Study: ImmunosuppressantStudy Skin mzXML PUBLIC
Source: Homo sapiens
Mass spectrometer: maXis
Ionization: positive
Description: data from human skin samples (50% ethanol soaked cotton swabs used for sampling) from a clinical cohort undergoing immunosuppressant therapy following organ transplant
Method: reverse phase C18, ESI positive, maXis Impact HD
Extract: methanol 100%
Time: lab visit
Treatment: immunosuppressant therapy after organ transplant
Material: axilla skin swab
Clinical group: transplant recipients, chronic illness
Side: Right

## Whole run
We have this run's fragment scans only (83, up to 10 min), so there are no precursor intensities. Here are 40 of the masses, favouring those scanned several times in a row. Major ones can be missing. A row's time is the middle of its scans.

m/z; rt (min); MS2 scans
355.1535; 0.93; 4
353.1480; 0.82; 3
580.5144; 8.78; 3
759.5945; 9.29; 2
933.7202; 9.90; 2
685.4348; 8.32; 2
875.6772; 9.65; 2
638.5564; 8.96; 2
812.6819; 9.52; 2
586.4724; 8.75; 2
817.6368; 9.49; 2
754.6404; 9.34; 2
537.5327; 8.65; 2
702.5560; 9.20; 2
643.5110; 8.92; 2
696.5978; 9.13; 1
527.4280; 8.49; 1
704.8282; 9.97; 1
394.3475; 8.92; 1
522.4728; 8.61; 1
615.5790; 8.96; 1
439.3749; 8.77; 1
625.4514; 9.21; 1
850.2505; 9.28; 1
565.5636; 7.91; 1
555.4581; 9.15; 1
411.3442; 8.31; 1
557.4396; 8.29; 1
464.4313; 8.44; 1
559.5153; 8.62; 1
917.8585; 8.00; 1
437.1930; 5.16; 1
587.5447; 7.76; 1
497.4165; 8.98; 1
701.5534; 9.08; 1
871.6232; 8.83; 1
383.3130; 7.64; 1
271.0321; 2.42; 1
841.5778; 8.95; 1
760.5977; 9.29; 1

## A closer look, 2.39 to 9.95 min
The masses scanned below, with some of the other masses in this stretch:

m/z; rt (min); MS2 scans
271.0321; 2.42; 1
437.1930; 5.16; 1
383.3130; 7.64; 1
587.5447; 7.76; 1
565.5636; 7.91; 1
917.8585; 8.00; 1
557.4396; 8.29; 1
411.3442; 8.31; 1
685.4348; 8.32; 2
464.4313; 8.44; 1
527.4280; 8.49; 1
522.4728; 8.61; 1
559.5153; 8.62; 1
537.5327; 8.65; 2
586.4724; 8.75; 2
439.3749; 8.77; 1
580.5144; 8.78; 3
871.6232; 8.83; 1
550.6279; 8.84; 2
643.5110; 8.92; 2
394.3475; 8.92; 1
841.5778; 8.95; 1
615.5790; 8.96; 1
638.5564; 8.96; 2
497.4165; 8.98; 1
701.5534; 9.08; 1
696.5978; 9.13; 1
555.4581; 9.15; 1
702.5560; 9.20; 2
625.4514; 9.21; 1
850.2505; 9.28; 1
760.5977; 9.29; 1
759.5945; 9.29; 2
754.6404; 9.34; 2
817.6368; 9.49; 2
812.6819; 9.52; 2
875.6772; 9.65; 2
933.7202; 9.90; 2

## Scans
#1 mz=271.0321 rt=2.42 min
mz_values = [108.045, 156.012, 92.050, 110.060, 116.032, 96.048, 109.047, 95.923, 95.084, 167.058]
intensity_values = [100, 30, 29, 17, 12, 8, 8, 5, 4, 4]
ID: [M+H]+ of C9H10N4O2S2. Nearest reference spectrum sulfamethizole, Cc1nnc(NS(=O)(=O)c2ccc(N)cc2)s1; the fit is partial, so an isomer is as likely.
Peak formulas, by exact mass:
92.050: C6H6N+
108.045: C6H6NO+
110.060: C6H8NO+
156.012: C6H6NO2S+

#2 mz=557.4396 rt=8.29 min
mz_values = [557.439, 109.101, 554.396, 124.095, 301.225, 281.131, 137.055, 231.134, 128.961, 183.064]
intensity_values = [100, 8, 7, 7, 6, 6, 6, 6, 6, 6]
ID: Best ion formula, uncertain: C30H62NaO7+. Another ion of the same compound would help confirm this.

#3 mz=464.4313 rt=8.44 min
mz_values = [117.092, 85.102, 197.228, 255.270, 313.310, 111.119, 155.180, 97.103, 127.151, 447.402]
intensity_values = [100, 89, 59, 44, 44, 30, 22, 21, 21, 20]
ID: The ion is C26H58NO5+. A better scan would help confirm this.

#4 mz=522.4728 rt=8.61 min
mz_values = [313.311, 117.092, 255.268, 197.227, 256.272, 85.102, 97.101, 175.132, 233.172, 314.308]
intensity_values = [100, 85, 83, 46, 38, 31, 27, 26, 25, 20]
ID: Low-mass fragments fit 117.092 C6H13O2+, 97.101 C7H13+, 85.102 C6H13+.

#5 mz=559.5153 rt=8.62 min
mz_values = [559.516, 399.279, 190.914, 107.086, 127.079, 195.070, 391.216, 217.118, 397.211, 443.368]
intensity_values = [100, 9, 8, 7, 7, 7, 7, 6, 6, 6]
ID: Best ion formula, uncertain: C34H68N2NaO2+. Another ion of the same compound would help confirm this.

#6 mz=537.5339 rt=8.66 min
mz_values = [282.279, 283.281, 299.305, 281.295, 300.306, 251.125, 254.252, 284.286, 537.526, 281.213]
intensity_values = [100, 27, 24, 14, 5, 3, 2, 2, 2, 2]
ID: Best ion formula, uncertain: C34H69N2O2+. A better scan would help confirm this. Estimated probability 0.72.
Peak formulas, by exact mass:
281.295: C18H37N2+
282.279: C18H36NO+
299.305: C18H39N2O+
Candidates for C34H68N2O2 [M+H]+, with the chance of each:
25% N-[2-(hexadecanoylamino)ethyl]hexadecanamide, CCCCCCCCCCCCCCCC(=O)NCCNC(=O)CCCCCCCCCCCCCCC
3% 2-hexyl-N-[2-(2-hexyldecanoylamino)ethyl]decanamide, CCCCCCCCC(CCCCCC)C(=O)NCCNC(=O)C(CCCCCC)CCCCCCCC
72% none of these

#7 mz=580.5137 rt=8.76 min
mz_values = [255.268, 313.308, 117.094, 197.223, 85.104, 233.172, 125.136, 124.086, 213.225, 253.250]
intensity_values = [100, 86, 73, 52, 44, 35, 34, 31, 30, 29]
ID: The ion is C32H70NO7+. A better scan would help confirm this. Some main peaks are unassigned, so the spectrum may be mixed.

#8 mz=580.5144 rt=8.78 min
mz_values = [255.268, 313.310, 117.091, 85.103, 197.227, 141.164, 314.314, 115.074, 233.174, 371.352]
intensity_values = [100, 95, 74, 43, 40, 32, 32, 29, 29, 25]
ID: Ion C32H70NO7+, likely [M+NH4]+ of C32H66O7; structure open. Estimated probability 0.92.
Peak formulas, by exact mass:
115.074: C6H11O2+
117.091: C6H13O2+
141.164: C10H21+
197.227: C14H29+
233.174: C12H25O4+
255.268: C17H35O+
313.310: C20H41O2+
Candidates for C32H66O7 [M+NH4]+, with the chance of each:
22% CCCCCCCCCCCCCCOCC(C)OCC(C)OCC(C)OCC(C)OCC(C)OCC(C)O (in silico)
78% none of these

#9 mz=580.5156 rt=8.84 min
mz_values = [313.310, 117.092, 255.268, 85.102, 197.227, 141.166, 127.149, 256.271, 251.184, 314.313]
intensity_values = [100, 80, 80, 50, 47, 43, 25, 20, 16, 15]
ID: Ion C32H70NO7+, likely [M+NH4]+ of C32H66O7; structure open. Estimated probability 0.93. Class: Organooxygen compounds.
Peak formulas, by exact mass:
85.102: C6H13+
127.149: C9H19+
197.227: C14H29+
251.184: C12H27O5+
255.268: C17H35O+
313.310: C20H41O2+
Candidates for C32H66O7 [M+NH4]+, with the chance of each:
22% CCCCCCCCCCCCCCOCC(C)OCC(C)OCC(C)OCC(C)OCC(C)OCC(C)O (in silico)
78% none of these

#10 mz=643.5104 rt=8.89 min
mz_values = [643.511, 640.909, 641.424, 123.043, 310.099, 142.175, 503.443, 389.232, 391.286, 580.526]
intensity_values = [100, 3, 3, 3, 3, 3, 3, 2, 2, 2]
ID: Best ion formula, uncertain: C35H72NaO8+. Another ion of the same compound would help confirm this.

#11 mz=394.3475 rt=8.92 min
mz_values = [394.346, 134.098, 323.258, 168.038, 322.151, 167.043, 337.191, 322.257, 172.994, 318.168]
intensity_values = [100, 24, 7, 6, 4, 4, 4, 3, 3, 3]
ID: Best ion formula, uncertain: C28H44N+. A better scan would help confirm this.

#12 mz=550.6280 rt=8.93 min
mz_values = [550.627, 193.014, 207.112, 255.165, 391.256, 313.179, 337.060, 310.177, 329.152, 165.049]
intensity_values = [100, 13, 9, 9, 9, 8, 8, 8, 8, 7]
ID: Best ion formula, uncertain: C38H80N+.

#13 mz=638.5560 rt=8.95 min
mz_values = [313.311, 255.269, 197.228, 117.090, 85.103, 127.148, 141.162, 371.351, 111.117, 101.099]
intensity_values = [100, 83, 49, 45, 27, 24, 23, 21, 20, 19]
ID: Low-mass fragments fit 127.148 C9H19+, 111.117 C8H15+.

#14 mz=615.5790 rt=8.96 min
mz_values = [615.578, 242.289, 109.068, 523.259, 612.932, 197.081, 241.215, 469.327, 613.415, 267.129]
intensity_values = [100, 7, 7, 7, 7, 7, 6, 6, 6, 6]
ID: The ion is C38H76N2NaO2+. Another ion of the same compound would help confirm this.

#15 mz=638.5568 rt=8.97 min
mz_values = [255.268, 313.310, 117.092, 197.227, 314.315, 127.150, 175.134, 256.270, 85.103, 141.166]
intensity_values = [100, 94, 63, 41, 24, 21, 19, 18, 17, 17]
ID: Ion C35H76NO8+, likely [M+NH4]+ of C35H72O8; structure open. Estimated probability 0.95. Class: Organooxygen compounds.
Peak formulas, by exact mass:
117.092: C6H13O2+
175.134: C9H19O3+
197.227: C14H29+
255.268: C17H35O+
313.310: C20H41O2+
Candidates for C35H72O8 [M+NH4]+, with the chance of each:
17% CCCCCCCCCCCCCCOCC(C)OCC(C)OCC(C)OCC(C)OCC(C)OCC(C)OCC(C)O (in silico)
83% none of these

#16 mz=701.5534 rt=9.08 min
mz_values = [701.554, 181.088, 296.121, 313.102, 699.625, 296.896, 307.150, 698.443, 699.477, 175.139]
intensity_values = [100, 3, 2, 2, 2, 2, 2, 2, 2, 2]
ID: Best ion formula, uncertain: C38H78NaO9+. Another ion of the same compound would help confirm this.

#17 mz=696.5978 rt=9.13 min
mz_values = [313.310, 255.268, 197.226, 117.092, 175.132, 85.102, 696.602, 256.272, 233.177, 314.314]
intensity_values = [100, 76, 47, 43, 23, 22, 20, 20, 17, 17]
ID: Ion C38H82NO9+, likely [M+NH4]+ of C38H78O9; structure open. Estimated probability 0.90.
Peak formulas, by exact mass:
117.092: C6H13O2+
175.132: C9H19O3+
197.226: C14H29+
233.177: C15H23NO+•
255.268: C17H35O+
313.310: C20H41O2+
696.602: precursor
Candidates for C38H78O9 [M+NH4]+, with the chance of each:
21% CCCCCCCCCCCCCCOCC(C)OCC(C)OCC(C)OCC(C)OCC(C)OCC(C)OCC(C)OCC(C)O (in silico)
79% none of these

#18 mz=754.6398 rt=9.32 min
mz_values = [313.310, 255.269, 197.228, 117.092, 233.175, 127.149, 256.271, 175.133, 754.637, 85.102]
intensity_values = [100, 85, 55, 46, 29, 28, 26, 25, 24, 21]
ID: Best ion formula, uncertain: C41H88NO10+. The call may need more than this one scan. Estimated probability 0.62.
Peak formulas, by exact mass:
85.102: C6H13+
127.149: C9H19+
175.133: C9H19O3+
233.175: C12H25O4+
255.269: C17H35O+
313.310: C20H41O2+
754.637: precursor
Candidates for C41H84O10 [M+NH4]+, with the chance of each:
11% CCCCCCCCCCCCCCOCC(C)OCC(C)OCC(C)OCC(C)OCC(C)OCC(C)OCC(C)OCC(C)OCC(C)O (in silico)
89% none of these

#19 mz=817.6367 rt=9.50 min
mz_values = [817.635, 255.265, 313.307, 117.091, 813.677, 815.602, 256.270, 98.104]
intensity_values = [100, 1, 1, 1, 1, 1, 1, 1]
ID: Best ion formula, uncertain: C44H90NaO11+. Another ion of the same compound would help confirm this.

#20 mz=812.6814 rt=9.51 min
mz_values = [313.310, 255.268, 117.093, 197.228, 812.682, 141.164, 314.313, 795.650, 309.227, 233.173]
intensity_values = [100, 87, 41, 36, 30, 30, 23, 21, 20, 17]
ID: Ion C44H94NO11+, likely [M+NH4]+ of C44H90O11; structure open. A better scan would help confirm this. Estimated probability 0.85.
Peak formulas, by exact mass:
141.164: C10H21+
255.268: C17H35O+
309.227: C15H33O6+
313.310: C20H41O2+
812.682: precursor
Candidates for C44H90O11 [M+NH4]+, with the chance of each:
39% CCCCCCCCCCCCOCCOCCOCCOCCOCCOCCOCCOCCOCCOCCOCCCCCCCCCCCC
61% none of these

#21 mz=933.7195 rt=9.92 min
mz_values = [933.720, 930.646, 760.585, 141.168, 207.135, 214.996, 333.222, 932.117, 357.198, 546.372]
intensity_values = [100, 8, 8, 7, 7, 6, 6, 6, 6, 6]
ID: Best ion formula, uncertain: C50H102NaO13+. Another ion of the same compound would help confirm this.

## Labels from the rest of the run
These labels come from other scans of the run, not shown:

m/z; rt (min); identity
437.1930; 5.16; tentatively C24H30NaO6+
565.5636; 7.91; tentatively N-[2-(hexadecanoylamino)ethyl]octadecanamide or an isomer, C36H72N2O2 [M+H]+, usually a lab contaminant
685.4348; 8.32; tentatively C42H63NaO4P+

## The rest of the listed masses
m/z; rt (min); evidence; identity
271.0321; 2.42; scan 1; tentatively sulfamethizole or an isomer, C9H10N4O2S2 [M+H]+, often an added standard
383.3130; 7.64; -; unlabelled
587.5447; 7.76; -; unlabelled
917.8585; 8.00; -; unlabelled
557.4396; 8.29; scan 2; tentatively C30H62NaO7+
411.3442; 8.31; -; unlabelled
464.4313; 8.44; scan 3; probably C26H58NO5+
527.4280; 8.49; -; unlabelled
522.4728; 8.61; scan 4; unlabelled
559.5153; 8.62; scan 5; tentatively C34H68N2NaO2+
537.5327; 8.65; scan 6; tentatively C34H69N2O2+
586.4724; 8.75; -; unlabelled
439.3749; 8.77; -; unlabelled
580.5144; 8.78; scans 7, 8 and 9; probably C32H66O7 [M+NH4]+
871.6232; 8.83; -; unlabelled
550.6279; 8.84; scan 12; tentatively C38H80N+
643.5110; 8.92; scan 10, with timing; probably [M+Na]+ of the molecule that gives 638.5564 (C35H72O8)
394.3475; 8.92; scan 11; tentatively C28H44N+
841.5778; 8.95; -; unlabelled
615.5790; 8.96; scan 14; probably C38H76N2NaO2+
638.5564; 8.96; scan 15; probably C35H72O8 [M+NH4]+
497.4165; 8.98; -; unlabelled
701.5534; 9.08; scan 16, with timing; probably [M+Na]+ of the molecule that gives 696.5978 (C38H78O9)
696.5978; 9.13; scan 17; probably C38H78O9 [M+NH4]+
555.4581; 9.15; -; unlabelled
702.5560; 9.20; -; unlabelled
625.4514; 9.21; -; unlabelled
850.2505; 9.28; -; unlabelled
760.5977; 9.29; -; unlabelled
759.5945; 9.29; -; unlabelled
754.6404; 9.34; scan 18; tentatively C41H88NO10+
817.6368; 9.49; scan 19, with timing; probably [M+Na]+ of the molecule that gives 812.6819 (C44H90O11)
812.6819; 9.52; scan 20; probably C44H90O11 [M+NH4]+
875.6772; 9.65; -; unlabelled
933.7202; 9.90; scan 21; tentatively C50H102NaO13+

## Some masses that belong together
- At 8.96 min, 2 masses probably come from one molecule, C35H72O8: 638.5564 [M+NH4]+ and 643.5110 [M+Na]+.
- At 9.13 min, 2 masses probably come from one molecule, C38H78O9: 696.5978 [M+NH4]+ and 701.5534 [M+Na]+.
- At 9.52 min, 2 masses probably come from one molecule, C44H90O11: 812.6819 [M+NH4]+ and 817.6368 [M+Na]+.